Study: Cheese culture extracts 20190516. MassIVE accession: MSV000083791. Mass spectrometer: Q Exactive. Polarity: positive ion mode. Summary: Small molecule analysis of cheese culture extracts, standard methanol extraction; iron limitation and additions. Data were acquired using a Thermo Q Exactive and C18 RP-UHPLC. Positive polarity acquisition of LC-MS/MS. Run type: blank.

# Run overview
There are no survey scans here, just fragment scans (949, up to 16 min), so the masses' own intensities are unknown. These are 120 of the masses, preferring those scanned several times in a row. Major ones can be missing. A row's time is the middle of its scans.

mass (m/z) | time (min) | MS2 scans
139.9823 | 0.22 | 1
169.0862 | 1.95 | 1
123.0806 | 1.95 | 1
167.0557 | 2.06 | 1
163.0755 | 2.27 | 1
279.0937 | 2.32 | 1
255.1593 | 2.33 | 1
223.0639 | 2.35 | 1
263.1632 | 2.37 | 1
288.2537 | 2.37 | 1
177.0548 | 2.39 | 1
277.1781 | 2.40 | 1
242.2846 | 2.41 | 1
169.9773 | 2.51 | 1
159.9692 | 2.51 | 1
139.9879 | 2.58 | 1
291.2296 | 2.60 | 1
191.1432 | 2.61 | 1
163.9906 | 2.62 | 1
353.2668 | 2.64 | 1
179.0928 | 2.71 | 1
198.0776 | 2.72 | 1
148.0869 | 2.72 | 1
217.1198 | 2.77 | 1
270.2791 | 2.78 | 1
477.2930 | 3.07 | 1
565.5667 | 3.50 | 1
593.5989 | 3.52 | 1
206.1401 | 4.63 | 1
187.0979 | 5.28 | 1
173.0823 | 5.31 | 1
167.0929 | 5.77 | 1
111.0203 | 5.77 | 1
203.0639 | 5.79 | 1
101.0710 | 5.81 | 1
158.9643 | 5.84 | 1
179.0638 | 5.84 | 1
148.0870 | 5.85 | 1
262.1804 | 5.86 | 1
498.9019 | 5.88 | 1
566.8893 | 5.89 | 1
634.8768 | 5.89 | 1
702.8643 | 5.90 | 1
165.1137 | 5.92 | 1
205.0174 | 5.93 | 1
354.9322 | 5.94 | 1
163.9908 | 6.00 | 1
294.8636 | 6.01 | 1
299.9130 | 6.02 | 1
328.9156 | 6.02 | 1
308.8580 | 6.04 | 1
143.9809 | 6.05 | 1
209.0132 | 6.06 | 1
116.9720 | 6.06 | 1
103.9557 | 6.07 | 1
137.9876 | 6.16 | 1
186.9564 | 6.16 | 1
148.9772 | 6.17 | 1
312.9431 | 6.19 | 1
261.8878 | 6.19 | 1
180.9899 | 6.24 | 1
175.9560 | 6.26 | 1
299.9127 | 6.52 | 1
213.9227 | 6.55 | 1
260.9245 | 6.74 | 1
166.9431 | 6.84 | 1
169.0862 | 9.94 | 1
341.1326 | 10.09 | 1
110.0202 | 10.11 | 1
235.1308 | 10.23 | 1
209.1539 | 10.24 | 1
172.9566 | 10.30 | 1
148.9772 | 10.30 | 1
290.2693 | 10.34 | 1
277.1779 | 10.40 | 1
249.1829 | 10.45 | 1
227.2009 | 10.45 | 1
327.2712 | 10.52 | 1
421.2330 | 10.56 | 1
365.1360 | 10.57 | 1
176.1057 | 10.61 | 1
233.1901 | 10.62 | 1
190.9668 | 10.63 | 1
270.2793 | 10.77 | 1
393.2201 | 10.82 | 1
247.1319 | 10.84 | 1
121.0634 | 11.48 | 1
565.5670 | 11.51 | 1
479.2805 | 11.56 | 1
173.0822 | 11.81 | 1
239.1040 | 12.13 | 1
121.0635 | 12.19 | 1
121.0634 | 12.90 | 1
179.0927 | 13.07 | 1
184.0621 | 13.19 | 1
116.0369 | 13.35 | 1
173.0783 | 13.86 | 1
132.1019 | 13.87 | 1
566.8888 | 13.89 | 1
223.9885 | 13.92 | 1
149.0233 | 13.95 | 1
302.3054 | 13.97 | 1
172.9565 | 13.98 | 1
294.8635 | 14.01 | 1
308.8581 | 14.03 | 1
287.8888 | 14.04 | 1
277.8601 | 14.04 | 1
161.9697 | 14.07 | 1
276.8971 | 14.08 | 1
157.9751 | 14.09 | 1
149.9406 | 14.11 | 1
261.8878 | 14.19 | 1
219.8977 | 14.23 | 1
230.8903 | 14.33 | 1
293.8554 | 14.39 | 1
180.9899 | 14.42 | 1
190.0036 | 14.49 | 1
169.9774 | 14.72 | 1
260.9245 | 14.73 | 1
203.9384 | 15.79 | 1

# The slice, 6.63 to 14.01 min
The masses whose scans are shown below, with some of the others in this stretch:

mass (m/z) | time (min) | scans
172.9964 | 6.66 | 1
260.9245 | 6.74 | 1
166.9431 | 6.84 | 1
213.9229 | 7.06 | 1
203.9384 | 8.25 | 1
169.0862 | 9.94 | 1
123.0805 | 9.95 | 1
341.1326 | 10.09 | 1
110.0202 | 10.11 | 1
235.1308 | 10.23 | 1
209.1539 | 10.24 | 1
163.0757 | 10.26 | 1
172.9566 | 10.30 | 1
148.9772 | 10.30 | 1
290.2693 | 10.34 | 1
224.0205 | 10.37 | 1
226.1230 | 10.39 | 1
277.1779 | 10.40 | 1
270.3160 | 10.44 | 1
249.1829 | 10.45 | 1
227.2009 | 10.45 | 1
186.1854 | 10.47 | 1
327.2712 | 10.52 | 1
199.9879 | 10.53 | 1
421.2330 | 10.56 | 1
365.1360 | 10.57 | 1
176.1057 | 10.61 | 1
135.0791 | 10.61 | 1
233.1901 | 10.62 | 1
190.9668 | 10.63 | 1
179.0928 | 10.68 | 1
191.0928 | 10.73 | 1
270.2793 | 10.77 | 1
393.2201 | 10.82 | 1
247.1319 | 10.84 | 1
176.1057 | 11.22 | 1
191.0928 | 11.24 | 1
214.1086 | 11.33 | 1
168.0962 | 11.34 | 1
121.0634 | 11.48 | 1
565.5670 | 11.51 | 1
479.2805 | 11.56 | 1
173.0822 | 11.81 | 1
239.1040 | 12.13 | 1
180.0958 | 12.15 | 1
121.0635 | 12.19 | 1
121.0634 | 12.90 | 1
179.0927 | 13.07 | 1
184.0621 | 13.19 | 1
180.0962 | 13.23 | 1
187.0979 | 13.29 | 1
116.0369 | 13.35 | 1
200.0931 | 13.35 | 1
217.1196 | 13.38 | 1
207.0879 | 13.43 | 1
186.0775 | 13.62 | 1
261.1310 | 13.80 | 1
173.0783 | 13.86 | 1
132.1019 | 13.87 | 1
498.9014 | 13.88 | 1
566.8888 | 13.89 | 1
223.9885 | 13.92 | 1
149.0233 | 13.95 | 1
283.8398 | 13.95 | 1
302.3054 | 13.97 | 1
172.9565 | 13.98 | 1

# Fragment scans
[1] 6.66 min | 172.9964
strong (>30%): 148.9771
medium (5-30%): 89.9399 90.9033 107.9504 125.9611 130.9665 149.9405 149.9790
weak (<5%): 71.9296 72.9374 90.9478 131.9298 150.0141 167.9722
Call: Likely inorganic or metal-containing ion.

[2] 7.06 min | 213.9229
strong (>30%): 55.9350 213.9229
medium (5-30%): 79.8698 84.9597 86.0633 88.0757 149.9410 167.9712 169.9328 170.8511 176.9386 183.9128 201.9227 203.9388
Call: Likely inorganic or metal-containing ion.

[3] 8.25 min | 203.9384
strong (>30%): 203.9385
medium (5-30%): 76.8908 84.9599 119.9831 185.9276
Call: Best ion formula, uncertain: C4H5Cl3NO2+.
Assigned peaks:
84.9599 = CH3Cl2+
185.9276 = C4H3Cl3NO+ (H2O lost)
203.9385 = C4H5Cl3NO2+ precursor

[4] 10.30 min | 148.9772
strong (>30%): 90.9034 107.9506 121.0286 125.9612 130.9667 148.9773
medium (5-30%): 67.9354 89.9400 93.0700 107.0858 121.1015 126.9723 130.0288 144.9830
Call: Likely inorganic or metal-containing ion.

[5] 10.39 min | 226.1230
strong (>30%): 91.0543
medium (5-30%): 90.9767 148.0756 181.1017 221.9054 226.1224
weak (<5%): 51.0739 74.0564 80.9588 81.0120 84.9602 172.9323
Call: Best ion formula, uncertain: C15H16NO+. This spectrum alone may not be enough to confirm it.
Assigned peaks:
91.0543 = C7H7+
148.0756 = C9H10NO+ (C6H6 lost)
181.1017 = C14H13+ (CH3NO lost)
226.1224 = C15H16NO+ precursor

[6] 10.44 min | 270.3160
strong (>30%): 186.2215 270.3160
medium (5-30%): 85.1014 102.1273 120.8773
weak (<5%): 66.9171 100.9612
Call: Ion formula C18H40N+; adduct and structure open.
Assigned peaks:
85.1014 = C6H13+
102.1273 = C6H16N+
186.2215 = C12H28N+ (C6H12 lost)
270.3160 = C18H40N+ precursor

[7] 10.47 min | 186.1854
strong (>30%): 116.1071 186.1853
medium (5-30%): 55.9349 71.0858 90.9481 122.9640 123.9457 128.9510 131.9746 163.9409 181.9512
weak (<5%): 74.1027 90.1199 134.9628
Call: Ion C11H24NO+, likely [M+H]+ of C11H23NO; structure open.
Possible structures for C11H23NO [M+H]+ (probability):
3-methyl-N-(2-methylbutyl)pentanamide, CCC(C)CNC(=O)CC(C)CC, p=0.16
CCC(C)CNC(=O)C(C)C(C)C (in silico), p=0.15
N-[(2S)-2-methylbutyl]hexanamide, CCCCCC(=O)NCC(C)CC, p=0.04
other, p=0.65
Assigned peaks:
71.0858 = C5H11+
116.1071 = C6H14NO+ (C5H10 lost)
186.1853 = C11H24NO+ precursor

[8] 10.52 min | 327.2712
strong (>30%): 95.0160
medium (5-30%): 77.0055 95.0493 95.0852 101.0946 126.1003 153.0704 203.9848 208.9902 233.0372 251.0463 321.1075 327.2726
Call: Small ions: 95.0852 C7H11+, 95.0493 C6H7O+.

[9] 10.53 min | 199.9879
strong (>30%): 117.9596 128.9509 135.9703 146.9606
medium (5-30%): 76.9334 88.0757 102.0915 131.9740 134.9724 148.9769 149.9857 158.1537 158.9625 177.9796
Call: Likely inorganic or metal-containing ion.

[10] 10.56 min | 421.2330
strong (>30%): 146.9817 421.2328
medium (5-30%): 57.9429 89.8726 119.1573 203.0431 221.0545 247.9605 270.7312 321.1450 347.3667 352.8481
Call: Tentative formulas, best first: C18H39NaO7P+, score 0.34. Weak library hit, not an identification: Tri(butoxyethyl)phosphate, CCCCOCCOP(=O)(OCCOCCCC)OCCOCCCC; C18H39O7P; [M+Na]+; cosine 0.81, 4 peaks.

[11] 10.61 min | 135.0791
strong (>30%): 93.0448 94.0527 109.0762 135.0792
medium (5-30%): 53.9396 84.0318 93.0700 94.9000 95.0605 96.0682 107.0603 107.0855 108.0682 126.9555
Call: Mass differences fit HCN to 108.0682. Small ions: 107.0855 C8H11+, 107.0603 C6H7N2+, 95.0605 C5H7N2+, 93.0700 C7H9+, 93.0448 C5H5N2+.

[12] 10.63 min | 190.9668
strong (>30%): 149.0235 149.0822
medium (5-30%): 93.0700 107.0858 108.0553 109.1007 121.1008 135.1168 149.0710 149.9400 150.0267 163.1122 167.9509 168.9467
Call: Not annotated.

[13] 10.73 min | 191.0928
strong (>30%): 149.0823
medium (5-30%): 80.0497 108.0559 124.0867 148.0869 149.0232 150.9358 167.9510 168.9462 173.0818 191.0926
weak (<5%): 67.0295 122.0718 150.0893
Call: Ion C9H11N4O+, likely [M+H]+ of C9H10N4O; structure open.
Assigned peaks:
67.0295 = C3H3N2+
80.0497 = C5H6N+
108.0559 = C5H6N3+ (C4H5NO lost)
122.0718 = C6H8N3+ (C3H3NO lost)
124.0867 = C6H10N3+ (C3HNO lost)
148.0869 = C8H10N3+ (HNCO lost)
149.0823 = C7H9N4+ (C2H2O lost)
173.0818 = C9H9N4+ (H2O lost)
191.0926 = C9H11N4O+ precursor

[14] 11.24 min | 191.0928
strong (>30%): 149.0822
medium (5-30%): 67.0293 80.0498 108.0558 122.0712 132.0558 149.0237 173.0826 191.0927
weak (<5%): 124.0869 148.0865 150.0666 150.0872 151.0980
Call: Ion C9H11N4O+, likely [M+H]+ of C9H10N4O; structure open.
Assigned peaks:
67.0293 = C3H3N2+
80.0498 = C5H6N+
108.0558 = C5H6N3+ (C4H5NO lost)
122.0712 = C6H8N3+ (C3H3NO lost)
124.0869 = C6H10N3+ (C3HNO lost)
132.0558 = C7H6N3+ (C2H5NO lost)
148.0865 = C8H10N3+ (HNCO lost)
149.0822 = C7H9N4+ (C2H2O lost)
173.0826 = C9H9N4+ (H2O lost)
191.0927 = C9H11N4O+ precursor

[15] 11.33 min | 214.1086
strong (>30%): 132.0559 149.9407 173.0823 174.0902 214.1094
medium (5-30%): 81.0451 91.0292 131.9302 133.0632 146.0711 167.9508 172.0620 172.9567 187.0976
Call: Ion formula C11H12N5+; adduct and structure open. This scan alone may not settle the call.
Assigned peaks:
81.0451 = C4H5N2+
91.0292 = C5H3N2+
132.0559 = C7H6N3+ (C4H6N2 lost)
133.0632 = C7H7N3+•
146.0711 = C8H8N3+ (C3H4N2 lost)
172.0620 = C8H6N5+ (C3H6 lost)
173.0823 = C9H9N4+ (C2H3N lost)
174.0902 = C9H10N4+•
187.0976 = C10H11N4+ (HCN lost)
214.1094 = C11H12N5+ precursor

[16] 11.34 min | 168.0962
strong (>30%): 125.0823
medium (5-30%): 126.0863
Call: Ion C7H11N4O+, likely [M+H]+ of C7H10N4O; structure open. Class: Organonitrogen compounds. What was isolated is the M+1 isotope of that ion.

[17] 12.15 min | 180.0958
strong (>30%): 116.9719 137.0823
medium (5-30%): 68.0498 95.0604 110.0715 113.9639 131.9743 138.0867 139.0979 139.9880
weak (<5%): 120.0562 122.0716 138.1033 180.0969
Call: Best ion formula, uncertain: C8H11N4O+. What was isolated is the M+1 isotope of that ion.

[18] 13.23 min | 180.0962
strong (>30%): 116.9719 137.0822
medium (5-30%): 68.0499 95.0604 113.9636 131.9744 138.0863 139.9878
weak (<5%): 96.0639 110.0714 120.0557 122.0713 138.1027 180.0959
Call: Ion C8H11N4O+, likely [M+H]+ of C8H10N4O; structure open. What was isolated is the M+1 isotope of that ion.

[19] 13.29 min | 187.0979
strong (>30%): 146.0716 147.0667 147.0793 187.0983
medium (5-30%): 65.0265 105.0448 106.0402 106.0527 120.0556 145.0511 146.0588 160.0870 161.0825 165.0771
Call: Best ion formula, uncertain: C10H11N4+.
Assigned peaks:
65.0265 = C4H3N+•
105.0448 = C6H5N2+ (C4H6N2 lost)
106.0402 = C5H4N3+ (C5H7N lost)
106.0527 = C6H6N2+•
120.0556 = C6H6N3+ (C4H5N lost)
145.0511 = C7H5N4+ (C3H6 lost)
146.0588 = C7H6N4+•
146.0716 = C8H8N3+ (C2H3N lost)
147.0667 = C7H7N4+ (C3H4 lost)
147.0793 = C8H9N3+•
160.0870 = C9H10N3+ (HCN lost)
161.0825 = C8H9N4+ (C2H2 lost)
187.0983 = C10H11N4+ precursor

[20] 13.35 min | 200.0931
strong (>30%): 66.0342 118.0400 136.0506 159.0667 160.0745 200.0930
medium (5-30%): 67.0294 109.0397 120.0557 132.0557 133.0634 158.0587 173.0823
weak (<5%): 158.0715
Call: Ion formula C10H10N5+; adduct and structure open.
Assigned peaks:
66.0342 = C4H4N+
67.0294 = C3H3N2+
118.0400 = C6H4N3+ (C4H6N2 lost)
120.0557 = C6H6N3+ (C4H4N2 lost)
132.0557 = C7H6N3+ (C3H4N2 lost)
133.0634 = C7H7N3+•
158.0715 = C9H8N3+ (CH2N2 lost)
159.0667 = C8H7N4+ (C2H3N lost)
160.0745 = C8H8N4+•
173.0823 = C9H9N4+ (HCN lost)
200.0930 = C10H10N5+ precursor

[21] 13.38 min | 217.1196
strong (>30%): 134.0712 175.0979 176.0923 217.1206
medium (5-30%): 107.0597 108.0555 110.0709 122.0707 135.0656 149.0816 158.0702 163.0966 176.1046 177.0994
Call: Best ion formula, uncertain: C10H13N6+.
Assigned peaks:
107.0597 = C6H7N2+
108.0555 = C5H6N3+
110.0709 = C5H8N3+
122.0707 = C6H8N3+ (C4H5N3 lost)
134.0712 = C7H8N3+ (C3H5N3 lost)
149.0816 = C7H9N4+ (C3H4N2 lost)
175.0979 = C9H11N4+ (CH2N2 lost)
176.0923 = C8H10N5+ (C2H3N lost)
217.1206 = C10H13N6+ precursor

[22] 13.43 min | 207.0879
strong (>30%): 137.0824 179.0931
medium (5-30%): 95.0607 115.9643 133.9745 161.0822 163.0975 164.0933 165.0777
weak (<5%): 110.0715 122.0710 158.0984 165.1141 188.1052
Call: Ion formula C9H11N4O2+; adduct and structure open.
Assigned peaks:
95.0607 = C5H7N2+
110.0715 = C5H8N3+ (C4H3NO2 lost)
122.0710 = C6H8N3+ (C3H3NO2 lost)
137.0824 = C6H9N4+ (C3H2O2 lost)
161.0822 = C8H9N4+ (CH2O2 lost)
163.0975 = C8H11N4+ (CO2 lost)
165.0777 = C7H9N4O+ (C2H2O lost)
179.0931 = C8H11N4O+ (CO lost)

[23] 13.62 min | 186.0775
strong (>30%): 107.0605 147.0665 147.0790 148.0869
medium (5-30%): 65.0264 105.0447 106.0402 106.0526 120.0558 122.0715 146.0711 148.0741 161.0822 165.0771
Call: Ion C9H8N5+, likely [M+H]+ of C9H7N5; structure open. This scan alone may not settle the call.
Possible structures for C9H7N5 [M+H]+ (probability):
CC1=NC2=CC=CC3=NC=NC(=N1)N23, p=0.21
other, p=0.79
Assigned peaks:
65.0264 = C4H3N+•
105.0447 = C6H5N2+ (C3H3N3 lost)
106.0402 = C5H4N3+ (C4H4N2 lost)
106.0526 = C6H6N2+•
120.0558 = C6H6N3+ (C3H2N2 lost)
146.0711 = C8H8N3+ (CN2 lost)
147.0665 = C7H7N4+ (C2HN lost)

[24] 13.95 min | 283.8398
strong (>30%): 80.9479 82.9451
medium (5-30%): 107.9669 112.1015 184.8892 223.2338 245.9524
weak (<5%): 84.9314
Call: Likely inorganic or metal-containing ion.

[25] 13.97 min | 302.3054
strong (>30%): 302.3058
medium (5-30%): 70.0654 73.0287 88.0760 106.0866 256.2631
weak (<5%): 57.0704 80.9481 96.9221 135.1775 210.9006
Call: Ion formula C18H40NO2+; adduct and structure open.
Assigned peaks:
57.0704 = C4H9+
70.0654 = C4H8N+
73.0287 = C3H5O2+
88.0760 = C4H10NO+
106.0866 = C4H12NO2+
256.2631 = C16H34NO+ (C2H6O lost)
302.3058 = C18H40NO2+ precursor

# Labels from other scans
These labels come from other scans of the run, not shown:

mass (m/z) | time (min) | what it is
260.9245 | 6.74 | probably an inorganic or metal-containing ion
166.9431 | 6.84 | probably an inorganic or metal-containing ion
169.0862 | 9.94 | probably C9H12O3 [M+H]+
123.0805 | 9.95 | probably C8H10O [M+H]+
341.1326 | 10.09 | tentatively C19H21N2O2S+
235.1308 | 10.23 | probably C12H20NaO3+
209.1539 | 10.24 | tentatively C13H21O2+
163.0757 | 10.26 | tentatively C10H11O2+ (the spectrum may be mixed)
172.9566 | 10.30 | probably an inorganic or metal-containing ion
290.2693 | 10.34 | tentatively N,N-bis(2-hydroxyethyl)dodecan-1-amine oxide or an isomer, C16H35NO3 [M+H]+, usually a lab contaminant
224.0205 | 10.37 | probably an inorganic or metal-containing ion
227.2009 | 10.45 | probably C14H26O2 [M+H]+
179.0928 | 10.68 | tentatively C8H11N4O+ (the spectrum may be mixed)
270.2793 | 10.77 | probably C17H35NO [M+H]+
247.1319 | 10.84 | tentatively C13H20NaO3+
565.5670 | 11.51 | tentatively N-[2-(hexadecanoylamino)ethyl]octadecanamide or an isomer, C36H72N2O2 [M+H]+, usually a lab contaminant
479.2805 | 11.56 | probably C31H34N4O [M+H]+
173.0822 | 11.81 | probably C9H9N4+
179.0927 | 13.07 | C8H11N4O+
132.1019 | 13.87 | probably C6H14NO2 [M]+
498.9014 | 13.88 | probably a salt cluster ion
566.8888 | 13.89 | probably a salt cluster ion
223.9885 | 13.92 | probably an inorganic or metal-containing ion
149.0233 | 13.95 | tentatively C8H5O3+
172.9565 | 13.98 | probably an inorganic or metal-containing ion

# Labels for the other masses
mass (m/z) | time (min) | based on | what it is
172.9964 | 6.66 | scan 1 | probably an inorganic or metal-containing ion
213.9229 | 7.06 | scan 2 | probably an inorganic or metal-containing ion
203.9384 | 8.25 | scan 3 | tentatively C4H5Cl3NO2+
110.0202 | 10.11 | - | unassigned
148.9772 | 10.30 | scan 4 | probably an inorganic or metal-containing ion
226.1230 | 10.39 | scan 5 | tentatively C15H16NO+
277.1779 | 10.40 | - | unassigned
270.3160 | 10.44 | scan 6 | C18H40N+
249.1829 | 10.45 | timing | probably [M+Na]+ of the molecule that gives 227.2009 (C14H26O2)
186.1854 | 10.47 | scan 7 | probably C11H23NO [M+H]+
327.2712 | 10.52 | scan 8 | unassigned
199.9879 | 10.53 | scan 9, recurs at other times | probably an inorganic or metal-containing ion (perhaps background, or a peak's tail)
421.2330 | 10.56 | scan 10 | unassigned
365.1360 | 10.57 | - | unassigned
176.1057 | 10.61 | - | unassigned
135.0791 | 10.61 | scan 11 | unassigned
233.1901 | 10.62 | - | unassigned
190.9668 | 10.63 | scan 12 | unassigned
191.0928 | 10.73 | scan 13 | probably C9H10N4O [M+H]+
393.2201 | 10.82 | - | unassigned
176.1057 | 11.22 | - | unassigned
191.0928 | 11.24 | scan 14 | probably C9H10N4O [M+H]+
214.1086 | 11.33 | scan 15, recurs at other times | probably C11H12N5+ (perhaps background, or a peak's tail)
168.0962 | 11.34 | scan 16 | perhaps an isotope peak of C7H11N4O+
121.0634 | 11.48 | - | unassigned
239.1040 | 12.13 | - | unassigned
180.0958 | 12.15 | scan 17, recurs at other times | perhaps an isotope peak of C8H11N4O+ (perhaps background, or a peak's tail)
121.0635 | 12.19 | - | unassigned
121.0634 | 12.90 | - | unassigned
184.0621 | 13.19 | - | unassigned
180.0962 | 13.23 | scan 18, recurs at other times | perhaps an isotope peak of C8H11N4O+ (perhaps background, or a peak's tail)
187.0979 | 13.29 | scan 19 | tentatively C10H11N4+
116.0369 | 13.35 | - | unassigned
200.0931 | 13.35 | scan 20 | C10H10N5+
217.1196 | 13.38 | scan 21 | tentatively C10H13N6+
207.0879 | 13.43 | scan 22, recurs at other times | C9H11N4O2+ (perhaps background, or a peak's tail)
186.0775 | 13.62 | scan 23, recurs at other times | probably C9H7N5 [M+H]+ (perhaps background, or a peak's tail)
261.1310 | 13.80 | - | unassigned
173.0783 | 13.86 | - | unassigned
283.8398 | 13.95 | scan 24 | probably an inorganic or metal-containing ion
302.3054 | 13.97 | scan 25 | C18H40NO2+

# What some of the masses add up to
- At 10.45 min, 2 masses probably come from one molecule, C14H26O2: 227.2009 [M+H]+ and 249.1829 [M+Na]+.